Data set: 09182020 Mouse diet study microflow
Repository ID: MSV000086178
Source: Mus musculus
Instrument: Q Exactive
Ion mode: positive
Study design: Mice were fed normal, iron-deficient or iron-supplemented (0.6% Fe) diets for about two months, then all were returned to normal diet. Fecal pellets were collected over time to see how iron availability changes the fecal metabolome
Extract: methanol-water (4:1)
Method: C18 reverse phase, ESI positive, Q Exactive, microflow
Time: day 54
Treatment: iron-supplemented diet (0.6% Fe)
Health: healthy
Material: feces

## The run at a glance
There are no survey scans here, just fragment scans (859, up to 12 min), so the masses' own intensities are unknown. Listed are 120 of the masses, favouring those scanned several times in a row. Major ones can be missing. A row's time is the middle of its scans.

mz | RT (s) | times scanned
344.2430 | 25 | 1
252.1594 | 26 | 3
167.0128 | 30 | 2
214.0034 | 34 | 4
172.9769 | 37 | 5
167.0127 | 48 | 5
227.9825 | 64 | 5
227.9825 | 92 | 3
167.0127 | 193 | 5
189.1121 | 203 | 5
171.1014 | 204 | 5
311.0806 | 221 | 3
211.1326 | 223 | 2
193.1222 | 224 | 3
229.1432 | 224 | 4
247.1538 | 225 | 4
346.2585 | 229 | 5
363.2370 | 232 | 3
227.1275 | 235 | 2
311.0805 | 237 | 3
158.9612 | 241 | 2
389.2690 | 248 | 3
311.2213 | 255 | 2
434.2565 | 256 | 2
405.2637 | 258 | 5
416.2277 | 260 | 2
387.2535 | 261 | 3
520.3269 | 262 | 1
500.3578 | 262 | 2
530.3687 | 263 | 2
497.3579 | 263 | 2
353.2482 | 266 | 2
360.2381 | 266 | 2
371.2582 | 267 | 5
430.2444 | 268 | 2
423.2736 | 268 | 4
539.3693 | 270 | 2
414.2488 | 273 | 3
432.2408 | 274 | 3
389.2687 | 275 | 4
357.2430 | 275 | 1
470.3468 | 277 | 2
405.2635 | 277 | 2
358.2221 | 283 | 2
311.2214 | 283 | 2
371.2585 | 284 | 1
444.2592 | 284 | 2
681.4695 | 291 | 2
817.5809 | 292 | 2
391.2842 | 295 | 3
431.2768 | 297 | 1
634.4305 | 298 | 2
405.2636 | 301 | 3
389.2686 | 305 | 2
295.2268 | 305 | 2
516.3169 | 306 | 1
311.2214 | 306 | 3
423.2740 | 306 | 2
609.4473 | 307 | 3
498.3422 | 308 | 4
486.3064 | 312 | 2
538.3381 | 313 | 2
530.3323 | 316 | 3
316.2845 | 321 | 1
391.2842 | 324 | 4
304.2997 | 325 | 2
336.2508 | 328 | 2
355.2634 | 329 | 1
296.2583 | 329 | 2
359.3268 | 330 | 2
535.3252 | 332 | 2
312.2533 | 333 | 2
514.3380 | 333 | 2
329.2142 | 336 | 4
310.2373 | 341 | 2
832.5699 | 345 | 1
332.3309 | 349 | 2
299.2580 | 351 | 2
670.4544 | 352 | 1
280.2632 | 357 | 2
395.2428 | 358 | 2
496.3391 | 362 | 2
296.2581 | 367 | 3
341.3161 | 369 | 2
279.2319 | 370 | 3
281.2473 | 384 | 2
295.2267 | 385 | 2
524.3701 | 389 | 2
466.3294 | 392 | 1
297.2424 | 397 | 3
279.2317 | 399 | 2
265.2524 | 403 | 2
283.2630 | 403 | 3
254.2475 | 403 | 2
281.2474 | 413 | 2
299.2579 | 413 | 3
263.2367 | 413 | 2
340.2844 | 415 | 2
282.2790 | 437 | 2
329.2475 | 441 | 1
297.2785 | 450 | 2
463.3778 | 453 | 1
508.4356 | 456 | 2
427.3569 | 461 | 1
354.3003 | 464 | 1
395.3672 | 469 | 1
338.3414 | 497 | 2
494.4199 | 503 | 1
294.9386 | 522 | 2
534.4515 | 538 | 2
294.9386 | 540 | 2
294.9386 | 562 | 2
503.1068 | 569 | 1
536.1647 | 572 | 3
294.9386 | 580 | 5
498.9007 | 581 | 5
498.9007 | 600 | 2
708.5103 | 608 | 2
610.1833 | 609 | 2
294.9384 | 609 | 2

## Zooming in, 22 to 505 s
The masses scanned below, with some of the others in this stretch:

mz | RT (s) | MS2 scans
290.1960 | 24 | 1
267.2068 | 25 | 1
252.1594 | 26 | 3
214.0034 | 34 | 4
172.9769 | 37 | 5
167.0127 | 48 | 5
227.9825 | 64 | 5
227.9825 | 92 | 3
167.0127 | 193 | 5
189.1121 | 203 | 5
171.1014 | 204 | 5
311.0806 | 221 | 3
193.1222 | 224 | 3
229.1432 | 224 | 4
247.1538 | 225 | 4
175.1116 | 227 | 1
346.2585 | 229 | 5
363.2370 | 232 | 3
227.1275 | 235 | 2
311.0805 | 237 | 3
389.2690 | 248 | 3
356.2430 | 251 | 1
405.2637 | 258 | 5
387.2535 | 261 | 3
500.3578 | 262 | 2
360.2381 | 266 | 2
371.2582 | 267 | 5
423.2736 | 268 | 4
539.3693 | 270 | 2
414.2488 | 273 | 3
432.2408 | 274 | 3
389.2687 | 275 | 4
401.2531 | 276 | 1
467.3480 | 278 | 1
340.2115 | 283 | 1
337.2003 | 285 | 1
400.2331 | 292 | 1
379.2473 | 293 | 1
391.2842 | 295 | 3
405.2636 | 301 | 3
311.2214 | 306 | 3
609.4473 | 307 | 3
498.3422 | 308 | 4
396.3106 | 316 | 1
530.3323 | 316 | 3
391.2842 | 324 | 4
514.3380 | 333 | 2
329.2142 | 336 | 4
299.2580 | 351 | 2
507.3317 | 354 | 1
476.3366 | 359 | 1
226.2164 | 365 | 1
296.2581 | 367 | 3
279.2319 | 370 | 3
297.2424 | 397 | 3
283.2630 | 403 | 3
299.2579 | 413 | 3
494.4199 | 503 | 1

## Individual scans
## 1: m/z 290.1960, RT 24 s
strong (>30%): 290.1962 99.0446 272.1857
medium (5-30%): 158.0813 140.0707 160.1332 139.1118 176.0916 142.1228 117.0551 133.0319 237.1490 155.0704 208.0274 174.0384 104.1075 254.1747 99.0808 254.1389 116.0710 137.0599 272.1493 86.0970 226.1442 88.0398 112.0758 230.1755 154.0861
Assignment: Ion formula probably C14H28NO5+. (p = 0.69).
Annotated peaks: 290.1962 precursor | 272.1857 C14H26NO4+ | 237.1490 C14H21O3+ | 230.1755 C12H24NO3+ | 226.1442 C12H20NO3+ | 176.0916 C7H14NO4+ | 160.1332 C8H18NO2+ | 158.0813 C7H12NO3+ | 155.0704 C8H11O3+ | 154.0861 C8H12NO2+ | 142.1228 C8H16NO+ | 140.0707 C7H10NO2+ | 139.1118 C9H15O+ | 137.0599 C8H9O2+ | 117.0551 C5H9O3+ | 116.0710 C5H10NO2+ | 112.0758 C6H10NO+ | 104.1075 C5H14NO+ | 99.0808 C6H11O+ | 99.0446 C5H7O2+ | 88.0398 C3H6NO2+ | 86.0970 C5H12N+

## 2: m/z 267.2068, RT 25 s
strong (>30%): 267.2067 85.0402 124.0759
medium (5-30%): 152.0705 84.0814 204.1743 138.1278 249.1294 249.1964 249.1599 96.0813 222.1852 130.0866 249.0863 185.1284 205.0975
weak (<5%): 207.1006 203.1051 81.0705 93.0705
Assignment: Level 4: C15H27N2O2+.
Annotated peaks: 267.2067 precursor | 249.1964 C15H25N2O+ | 222.1852 C14H24NO+ | 204.1743 C14H22N+ | 185.1284 C9H17N2O2+ | 152.0705 C8H10NO2+ | 138.1278 C9H16N+ | 130.0866 C6H12NO2+ | 124.0759 C7H10NO+ | 96.0813 C6H10N+ | 93.0705 C7H9+ | 85.0402 C3H5N2O+ | 84.0814 C5H10N+ | 81.0705 C6H9+

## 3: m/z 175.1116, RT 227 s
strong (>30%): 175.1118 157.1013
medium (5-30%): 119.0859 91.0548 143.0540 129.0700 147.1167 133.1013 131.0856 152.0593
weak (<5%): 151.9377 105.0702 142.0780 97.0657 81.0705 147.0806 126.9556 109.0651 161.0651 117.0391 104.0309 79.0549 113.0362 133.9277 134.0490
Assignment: The ion is C12H15O+. May be an in-source fragment. (p = 1.00).
Annotated peaks: 175.1118 precursor | 157.1013 C12H13+ | 147.1167 C11H15+ | 147.0806 C10H11O+ | 131.0856 C10H11+ | 129.0700 C10H9+ | 119.0859 C9H11+ | 109.0651 C7H9O+ | 105.0702 C8H9+ | 97.0657 C6H9O+ | 91.0548 C7H7+ | 81.0705 C6H9+ | 79.0549 C6H7+

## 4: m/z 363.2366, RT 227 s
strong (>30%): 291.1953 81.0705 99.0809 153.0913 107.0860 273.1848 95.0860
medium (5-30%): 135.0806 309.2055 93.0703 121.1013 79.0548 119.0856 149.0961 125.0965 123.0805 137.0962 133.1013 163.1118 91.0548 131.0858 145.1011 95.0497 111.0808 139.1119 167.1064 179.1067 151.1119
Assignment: C18H35O7+; most likely C18H34O7 as [M+H]+. No structure assigned. (p = 0.97).
Annotated peaks: 291.1953 C18H27O3+ | 273.1848 C18H25O2+ | 179.1067 C11H15O2+ | 167.1064 C10H15O2+ | 163.1118 C11H15O+ | 153.0913 C9H13O2+ | 151.1119 C10H15O+ | 149.0961 C10H13O+ | 145.1011 C11H13+ | 139.1119 C9H15O+ | 137.0962 C9H13O+ | 135.0806 C9H11O+ | 131.0858 C10H11+ | 125.0965 C8H13O+ | 123.0805 C8H11O+ | 119.0856 C9H11+ | 111.0808 C7H11O+ | 107.0860 C8H11+ | 99.0809 C6H11O+ | 95.0860 C7H11+ | 95.0497 C6H7O+ | 93.0703 C7H9+ | 91.0548 C7H7+ | 81.0705 C6H9+ | 79.0548 C6H7+

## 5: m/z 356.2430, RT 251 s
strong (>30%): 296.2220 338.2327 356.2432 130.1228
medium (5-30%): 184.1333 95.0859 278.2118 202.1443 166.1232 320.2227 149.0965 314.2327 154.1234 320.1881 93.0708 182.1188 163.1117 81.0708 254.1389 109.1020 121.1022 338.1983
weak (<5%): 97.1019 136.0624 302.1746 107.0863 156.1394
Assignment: The ion is C19H34NO5+. (p = 0.99).
Annotated peaks: 356.2432 precursor | 338.2327 C19H32NO4+ | 320.2227 C19H30NO3+ | 314.2327 C17H32NO4+ | 296.2220 C17H30NO3+ | 278.2118 C17H28NO2+ | 254.1389 C13H20NO4+ | 202.1443 C10H20NO3+ | 184.1333 C10H18NO2+ | 182.1188 C10H16NO2+ | 166.1232 C10H16NO+ | 163.1117 C11H15O+ | 156.1394 C9H18NO+ | 154.1234 C9H16NO+ | 149.0965 C10H13O+ | 130.1228 C7H16NO+ | 109.1020 C8H13+ | 107.0863 C8H11+ | 97.1019 C7H13+ | 95.0859 C7H11+ | 93.0708 C7H9+ | 81.0708 C6H9+

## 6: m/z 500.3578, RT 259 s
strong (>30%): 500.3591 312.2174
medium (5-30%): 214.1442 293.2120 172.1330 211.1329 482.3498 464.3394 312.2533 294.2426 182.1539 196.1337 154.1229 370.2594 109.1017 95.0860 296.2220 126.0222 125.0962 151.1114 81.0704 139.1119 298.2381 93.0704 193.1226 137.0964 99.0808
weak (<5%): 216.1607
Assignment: Ion formula probably C27H50NO7+. (p = 0.89).
Annotated peaks: 500.3591 precursor | 482.3498 C27H48NO6+ | 464.3394 C27H46NO5+ | 370.2594 C20H36NO5+ | 312.2533 C18H34NO3+ | 312.2174 C17H30NO4+ | 298.2381 C17H32NO3+ | 296.2220 C17H30NO3+ | 294.2426 C18H32NO2+ | 293.2120 C18H29O3+ | 216.1607 C11H22NO3+ | 214.1442 C11H20NO3+ | 211.1329 C12H19O3+ | 196.1337 C11H18NO2+ | 193.1226 C12H17O2+ | 182.1539 C11H20NO+ | 172.1330 C9H18NO2+ | 154.1229 C9H16NO+ | 151.1114 C10H15O+ | 139.1119 C9H15O+ | 137.0964 C9H13O+ | 125.0962 C8H13O+ | 109.1017 C8H13+ | 99.0808 C6H11O+ | 95.0860 C7H11+ | 93.0704 C7H9+ | 81.0704 C6H9+

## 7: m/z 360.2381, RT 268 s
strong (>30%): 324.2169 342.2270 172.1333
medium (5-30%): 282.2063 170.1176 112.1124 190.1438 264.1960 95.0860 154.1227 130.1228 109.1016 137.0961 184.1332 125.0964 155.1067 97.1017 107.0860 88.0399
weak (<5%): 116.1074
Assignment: C18H34NO6+; most likely C18H33NO6 as [M+H]+. No structure assigned. (p = 0.98).
Annotated peaks: 324.2169 C18H30NO4+ | 282.2063 C16H28NO3+ | 264.1960 C16H26NO2+ | 190.1438 C9H20NO3+ | 184.1332 C10H18NO2+ | 172.1333 C9H18NO2+ | 170.1176 C9H16NO2+ | 155.1067 C9H15O2+ | 154.1227 C9H16NO+ | 137.0961 C9H13O+ | 130.1228 C7H16NO+ | 125.0964 C8H13O+ | 116.1074 C6H14NO+ | 112.1124 C7H14N+ | 109.1016 C8H13+ | 107.0860 C8H11+ | 97.1017 C7H13+ | 95.0860 C7H11+ | 88.0399 C3H6NO2+

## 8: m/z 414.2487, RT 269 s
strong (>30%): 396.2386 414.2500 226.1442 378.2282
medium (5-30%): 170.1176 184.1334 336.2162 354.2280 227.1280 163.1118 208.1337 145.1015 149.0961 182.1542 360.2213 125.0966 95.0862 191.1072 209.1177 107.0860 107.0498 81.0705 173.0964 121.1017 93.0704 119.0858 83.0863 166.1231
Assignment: Best formula C21H35NO7 as [M+H]+; not identified further.
Annotated peaks: 414.2500 precursor | 396.2386 C21H34NO6+ | 378.2282 C21H32NO5+ | 354.2280 C19H32NO5+ | 227.1280 C12H19O4+ | 226.1442 C12H20NO3+ | 209.1177 C12H17O3+ | 208.1337 C12H18NO2+ | 191.1072 C12H15O2+ | 184.1334 C10H18NO2+ | 182.1542 C11H20NO+ | 173.0964 C12H13O+ | 170.1176 C9H16NO2+ | 166.1231 C10H16NO+ | 163.1118 C11H15O+ | 149.0961 C10H13O+ | 145.1015 C11H13+ | 125.0966 C8H13O+ | 119.0858 C9H11+ | 107.0860 C8H11+ | 107.0498 C7H7O+ | 95.0862 C7H11+ | 93.0704 C7H9+ | 83.0863 C6H11+ | 81.0705 C6H9+

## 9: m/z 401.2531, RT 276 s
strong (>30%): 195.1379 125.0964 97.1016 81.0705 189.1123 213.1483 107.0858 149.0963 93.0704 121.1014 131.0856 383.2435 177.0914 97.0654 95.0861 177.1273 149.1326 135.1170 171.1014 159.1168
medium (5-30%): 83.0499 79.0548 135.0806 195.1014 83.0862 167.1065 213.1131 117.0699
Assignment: C21H37O7+; most likely C21H36O7 as [M+H]+. No structure assigned. (p = 0.92).
Annotated peaks: 383.2435 C21H35O6+ | 213.1483 C12H21O3+ | 213.1131 C11H17O4+ | 195.1379 C12H19O2+ | 195.1014 C11H15O3+ | 189.1123 C9H17O4+ | 177.1273 C12H17O+ | 177.0914 C11H13O2+ | 171.1014 C9H15O3+ | 167.1065 C10H15O2+ | 159.1168 C12H15+ | 149.1326 C11H17+ | 149.0963 C10H13O+ | 135.1170 C10H15+ | 135.0806 C9H11O+ | 131.0856 C10H11+ | 125.0964 C8H13O+ | 117.0699 C9H9+ | 107.0858 C8H11+ | 97.1016 C7H13+ | 97.0654 C6H9O+ | 95.0861 C7H11+ | 93.0704 C7H9+ | 83.0862 C6H11+ | 83.0499 C5H7O+ | 81.0705 C6H9+ | 79.0548 C6H7+

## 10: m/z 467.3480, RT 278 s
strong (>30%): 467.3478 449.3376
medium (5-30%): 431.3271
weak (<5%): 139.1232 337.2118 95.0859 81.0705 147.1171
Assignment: Ion formula probably C26H47N2O5+. (p = 0.52).
Annotated peaks: 467.3478 precursor | 449.3376 C26H45N2O4+ | 431.3271 C26H43N2O3+ | 147.1171 C11H15+ | 139.1232 C8H15N2+ | 95.0859 C7H11+ | 81.0705 C6H9+

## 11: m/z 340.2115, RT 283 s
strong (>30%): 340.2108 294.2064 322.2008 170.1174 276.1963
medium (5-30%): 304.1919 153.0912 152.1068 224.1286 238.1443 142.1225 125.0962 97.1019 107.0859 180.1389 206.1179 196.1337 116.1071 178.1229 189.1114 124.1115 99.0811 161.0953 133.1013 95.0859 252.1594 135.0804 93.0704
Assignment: The ion is C18H30NO5+. (p = 0.97).
Annotated peaks: 340.2108 precursor | 304.1919 C18H26NO3+ | 294.2064 C17H28NO3+ | 276.1963 C17H26NO2+ | 252.1594 C14H22NO3+ | 238.1443 C13H20NO3+ | 224.1286 C12H18NO3+ | 206.1179 C12H16NO2+ | 196.1337 C11H18NO2+ | 180.1389 C11H18NO+ | 178.1229 C11H16NO+ | 170.1174 C9H16NO2+ | 153.0912 C9H13O2+ | 152.1068 C9H14NO+ | 142.1225 C8H16NO+ | 135.0804 C9H11O+ | 125.0962 C8H13O+ | 124.1115 C8H14N+ | 116.1071 C6H14NO+ | 107.0859 C8H11+ | 99.0811 C6H11O+ | 97.1019 C7H13+ | 95.0859 C7H11+ | 93.0704 C7H9+

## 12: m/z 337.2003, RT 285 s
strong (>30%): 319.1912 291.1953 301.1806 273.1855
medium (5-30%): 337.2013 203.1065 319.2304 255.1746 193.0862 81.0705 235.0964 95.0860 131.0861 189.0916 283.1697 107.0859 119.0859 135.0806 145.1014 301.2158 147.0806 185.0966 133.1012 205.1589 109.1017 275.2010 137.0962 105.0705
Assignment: The ion is C19H29O5+. (p = 0.98).
Annotated peaks: 337.2013 precursor | 319.1912 C19H27O4+ | 301.1806 C19H25O3+ | 291.1953 C18H27O3+ | 283.1697 C19H23O2+ | 275.2010 C18H27O2+ | 273.1855 C18H25O2+ | 255.1746 C18H23O+ | 235.0964 C13H15O4+ | 205.1589 C14H21O+ | 203.1065 C13H15O2+ | 193.0862 C11H13O3+ | 189.0916 C12H13O2+ | 185.0966 C13H13O+ | 147.0806 C10H11O+ | 145.1014 C11H13+ | 137.0962 C9H13O+ | 135.0806 C9H11O+ | 131.0861 C10H11+ | 119.0859 C9H11+ | 109.1017 C8H13+ | 107.0859 C8H11+ | 105.0705 C8H9+ | 95.0860 C7H11+ | 81.0705 C6H9+

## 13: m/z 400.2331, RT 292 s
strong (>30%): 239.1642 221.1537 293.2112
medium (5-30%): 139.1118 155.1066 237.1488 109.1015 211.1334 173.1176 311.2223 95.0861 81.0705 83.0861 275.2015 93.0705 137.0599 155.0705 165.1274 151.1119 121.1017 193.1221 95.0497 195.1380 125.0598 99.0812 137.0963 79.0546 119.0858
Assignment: Ion formula probably C20H34NO7+. This ion alone may not settle the call. (p = 0.58).
Annotated peaks: 311.2223 C18H31O4+ | 293.2112 C18H29O3+ | 275.2015 C18H27O2+ | 239.1642 C14H23O3+ | 237.1488 C14H21O3+ | 221.1537 C14H21O2+ | 211.1334 C12H19O3+ | 195.1380 C12H19O2+ | 193.1221 C12H17O2+ | 173.1176 C9H17O3+ | 165.1274 C11H17O+ | 155.1066 C9H15O2+ | 155.0705 C8H11O3+ | 151.1119 C10H15O+ | 139.1118 C9H15O+ | 137.0963 C9H13O+ | 137.0599 C8H9O2+ | 125.0598 C7H9O2+ | 119.0858 C9H11+ | 109.1015 C8H13+ | 99.0812 C6H11O+ | 95.0861 C7H11+ | 95.0497 C6H7O+ | 93.0705 C7H9+ | 83.0861 C6H11+ | 81.0705 C6H9+ | 79.0546 C6H7+

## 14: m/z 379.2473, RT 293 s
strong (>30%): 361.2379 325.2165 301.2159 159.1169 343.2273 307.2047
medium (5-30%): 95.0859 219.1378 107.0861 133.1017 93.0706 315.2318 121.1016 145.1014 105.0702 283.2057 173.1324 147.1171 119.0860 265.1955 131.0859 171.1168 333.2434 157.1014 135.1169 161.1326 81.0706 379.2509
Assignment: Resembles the [M+H]+ spectrum of a known compound (CC(CCC(=O)O)C1CCC2C3C(=O)C(O)C4CC(O)CCC4(C)C3CCC12C, m/z 407.2792); the precursor differs by -C2H4. That gives C22H34O5 ([M+H]+). The scaffold is a hypothesis.
Annotated peaks: 379.2509 precursor | 361.2379 C22H33O4+ | 343.2273 C22H31O3+ | 325.2165 C22H29O2+ | 315.2318 C21H31O2+ | 265.1955 C20H25+ | 173.1324 C13H17+ | 171.1168 C13H15+ | 161.1326 C12H17+ | 159.1169 C12H15+ | 157.1014 C12H13+ | 147.1171 C11H15+ | 145.1014 C11H13+ | 135.1169 C10H15+ | 131.0859 C10H11+ | 119.0860 C9H11+ | 107.0861 C8H11+ | 105.0702 C8H9+ | 95.0859 C7H11+ | 93.0706 C7H9+ | 81.0706 C6H9+

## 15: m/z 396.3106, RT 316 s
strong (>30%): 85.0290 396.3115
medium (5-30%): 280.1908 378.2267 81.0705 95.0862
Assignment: The ion is C23H42NO4+. (p = 1.00).
Annotated peaks: 396.3115 precursor | 280.1908 C16H26NO3+ | 95.0862 C7H11+ | 85.0290 C4H5O2+ | 81.0705 C6H9+

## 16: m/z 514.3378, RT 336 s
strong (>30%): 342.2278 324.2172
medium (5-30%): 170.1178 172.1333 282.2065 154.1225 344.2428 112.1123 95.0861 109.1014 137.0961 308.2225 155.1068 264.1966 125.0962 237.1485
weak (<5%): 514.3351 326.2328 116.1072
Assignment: Level 4: C27H47NO8 | [M+H]+.
Annotated peaks: 514.3351 precursor | 342.2278 C18H32NO5+ | 326.2328 C18H32NO4+ | 324.2172 C18H30NO4+ | 308.2225 C18H30NO3+ | 282.2065 C16H28NO3+ | 264.1966 C16H26NO2+ | 237.1485 C14H21O3+ | 172.1333 C9H18NO2+ | 170.1178 C9H16NO2+ | 155.1068 C9H15O2+ | 154.1225 C9H16NO+ | 137.0961 C9H13O+ | 125.0962 C8H13O+ | 116.1072 C6H14NO+ | 112.1123 C7H14N+ | 109.1014 C8H13+ | 95.0861 C7H11+

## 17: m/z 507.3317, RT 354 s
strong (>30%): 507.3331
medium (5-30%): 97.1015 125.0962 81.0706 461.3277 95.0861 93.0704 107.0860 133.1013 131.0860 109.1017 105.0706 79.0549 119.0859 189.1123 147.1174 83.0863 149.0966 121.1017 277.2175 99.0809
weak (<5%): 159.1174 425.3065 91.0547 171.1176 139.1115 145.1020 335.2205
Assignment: Best formula C29H46O7 as [M+H]+; not identified further.
Annotated peaks: 507.3331 precursor | 461.3277 C28H45O5+ | 425.3065 C28H41O3+ | 277.2175 C18H29O2+ | 189.1123 C9H17O4+ | 171.1176 C13H15+ | 159.1174 C12H15+ | 149.0966 C10H13O+ | 147.1174 C11H15+ | 145.1020 C11H13+ | 139.1115 C9H15O+ | 131.0860 C10H11+ | 125.0962 C8H13O+ | 119.0859 C9H11+ | 109.1017 C8H13+ | 107.0860 C8H11+ | 105.0706 C8H9+ | 99.0809 C6H11O+ | 97.1015 C7H13+ | 95.0861 C7H11+ | 93.0704 C7H9+ | 91.0547 C7H7+ | 83.0863 C6H11+ | 81.0706 C6H9+ | 79.0549 C6H7+

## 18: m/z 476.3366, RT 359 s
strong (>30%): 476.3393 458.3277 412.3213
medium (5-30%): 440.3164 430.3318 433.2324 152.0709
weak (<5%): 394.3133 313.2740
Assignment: The ion is C28H46NO5+. (p = 0.99).
Annotated peaks: 476.3393 precursor | 458.3277 C28H44NO4+ | 440.3164 C28H42NO3+ | 430.3318 C27H44NO3+ | 412.3213 C27H42NO2+ | 313.2740 C19H37O3+ | 152.0709 C8H10NO2+

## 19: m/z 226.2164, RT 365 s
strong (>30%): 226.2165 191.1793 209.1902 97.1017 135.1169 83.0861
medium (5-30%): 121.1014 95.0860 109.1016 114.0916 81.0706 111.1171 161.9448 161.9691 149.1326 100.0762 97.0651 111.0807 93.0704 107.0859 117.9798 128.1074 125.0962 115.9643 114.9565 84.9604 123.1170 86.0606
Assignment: The ion is C14H28NO+. (p = 1.00). Class: Fatty Acyls.
Annotated peaks: 226.2165 precursor | 209.1902 C14H25O+ | 191.1793 C14H23+ | 149.1326 C11H17+ | 128.1074 C7H14NO+ | 125.0962 C8H13O+ | 123.1170 C9H15+ | 114.0916 C6H12NO+ | 111.1171 C8H15+ | 111.0807 C7H11O+ | 109.1016 C8H13+ | 107.0859 C8H11+ | 100.0762 C5H10NO+ | 97.1017 C7H13+ | 97.0651 C6H9O+ | 95.0860 C7H11+ | 93.0704 C7H9+ | 86.0606 C4H8NO+ | 83.0861 C6H11+ | 81.0706 C6H9+

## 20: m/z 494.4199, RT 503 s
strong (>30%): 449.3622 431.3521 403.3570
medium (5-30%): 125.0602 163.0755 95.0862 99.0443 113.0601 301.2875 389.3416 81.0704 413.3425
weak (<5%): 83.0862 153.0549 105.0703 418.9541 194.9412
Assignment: Ion formula probably C30H56NO4+. (p = 0.88).
Annotated peaks: 449.3622 C28H49O4+ | 431.3521 C28H47O3+ | 413.3425 C28H45O2+ | 403.3570 C27H47O2+ | 389.3416 C26H45O2+ | 163.0755 C10H11O2+ | 153.0549 C8H9O3+ | 125.0602 C7H9O2+ | 113.0601 C6H9O2+ | 105.0703 C8H9+ | 99.0443 C5H7O2+ | 95.0862 C7H11+ | 83.0862 C6H11+ | 81.0704 C6H9+

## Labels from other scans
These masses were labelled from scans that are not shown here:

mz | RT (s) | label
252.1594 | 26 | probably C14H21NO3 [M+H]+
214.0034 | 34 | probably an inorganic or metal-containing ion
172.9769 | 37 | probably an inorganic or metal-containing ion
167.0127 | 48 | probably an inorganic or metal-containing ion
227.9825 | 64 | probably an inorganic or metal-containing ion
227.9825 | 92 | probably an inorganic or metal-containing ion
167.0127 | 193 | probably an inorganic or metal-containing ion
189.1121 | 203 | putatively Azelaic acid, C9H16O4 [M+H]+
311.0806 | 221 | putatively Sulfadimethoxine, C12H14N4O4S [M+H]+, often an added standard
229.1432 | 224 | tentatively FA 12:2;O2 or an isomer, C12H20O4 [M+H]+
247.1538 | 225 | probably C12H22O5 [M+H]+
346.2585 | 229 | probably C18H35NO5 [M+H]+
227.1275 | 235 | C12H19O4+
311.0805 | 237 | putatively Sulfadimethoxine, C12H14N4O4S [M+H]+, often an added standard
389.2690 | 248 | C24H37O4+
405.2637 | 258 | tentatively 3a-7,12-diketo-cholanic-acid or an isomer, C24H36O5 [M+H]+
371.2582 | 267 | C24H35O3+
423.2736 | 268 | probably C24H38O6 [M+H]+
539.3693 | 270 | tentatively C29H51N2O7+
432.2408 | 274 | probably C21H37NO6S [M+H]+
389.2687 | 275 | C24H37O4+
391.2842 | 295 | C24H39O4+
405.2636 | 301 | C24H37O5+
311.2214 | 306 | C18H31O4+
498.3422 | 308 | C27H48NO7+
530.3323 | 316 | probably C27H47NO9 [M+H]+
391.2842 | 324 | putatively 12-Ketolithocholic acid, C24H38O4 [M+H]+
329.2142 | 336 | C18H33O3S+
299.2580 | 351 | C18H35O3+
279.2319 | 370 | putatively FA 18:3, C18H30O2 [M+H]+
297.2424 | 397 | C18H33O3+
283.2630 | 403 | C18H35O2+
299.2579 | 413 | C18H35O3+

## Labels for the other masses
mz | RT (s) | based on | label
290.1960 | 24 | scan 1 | tentatively C14H28NO5+
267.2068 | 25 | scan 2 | C15H27N2O2+
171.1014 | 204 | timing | probably [M+H-H2O]+ of the molecule that gives 189.1121 (putatively Azelaic acid)
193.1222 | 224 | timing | probably [M+H-2H2O]+ of the molecule that gives 229.1432 (tentatively FA 12:2;O2 or an isomer)
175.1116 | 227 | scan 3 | C12H15O+
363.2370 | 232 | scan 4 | probably C18H34O7 [M+H]+
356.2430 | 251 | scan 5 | C19H34NO5+
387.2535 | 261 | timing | probably [M+H-H2O]+ of the molecule that gives 405.2637 (tentatively 3a-7,12-diketo-cholanic-acid or an isomer)
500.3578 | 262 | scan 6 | tentatively C27H50NO7+
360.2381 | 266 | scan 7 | probably C18H33NO6 [M+H]+
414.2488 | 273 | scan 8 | probably C21H35NO7 [M+H]+
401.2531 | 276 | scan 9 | probably C21H36O7 [M+H]+
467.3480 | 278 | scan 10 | tentatively C26H47N2O5+
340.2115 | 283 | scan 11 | C18H30NO5+
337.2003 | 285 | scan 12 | C19H29O5+
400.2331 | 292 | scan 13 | tentatively C20H34NO7+
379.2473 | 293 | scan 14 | probably C22H34O5 [M+H]+
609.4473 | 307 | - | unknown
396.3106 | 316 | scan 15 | C23H42NO4+
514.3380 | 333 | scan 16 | probably C27H47NO8 [M+H]+
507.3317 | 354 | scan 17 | probably C29H46O7 [M+H]+
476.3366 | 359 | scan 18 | C28H46NO5+
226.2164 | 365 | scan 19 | C14H28NO+
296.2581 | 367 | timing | probably [M+NH4]+ of the molecule that gives 279.2319 (putatively FA 18:3)
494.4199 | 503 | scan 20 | tentatively C30H56NO4+

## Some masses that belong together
- At 203 s, 2 masses probably come from one molecule, putatively Azelaic acid (C9H16O4): 189.1121 [M+H]+ and 171.1014 [M+H-H2O]+.
- At 224 s, 2 masses probably come from one molecule, tentatively FA 12:2;O2 or an isomer (C12H20O4): 229.1432 [M+H]+ and 193.1222 [M+H-2H2O]+.
- At 258 s, 2 masses probably come from one molecule, tentatively 3a-7,12-diketo-cholanic-acid or an isomer (C24H36O5): 405.2637 [M+H]+ and 387.2535 [M+H-H2O]+.
- At 370 s, 2 masses probably come from one molecule, putatively FA 18:3 (C18H30O2): 279.2319 [M+H]+ and 296.2581 [M+NH4]+.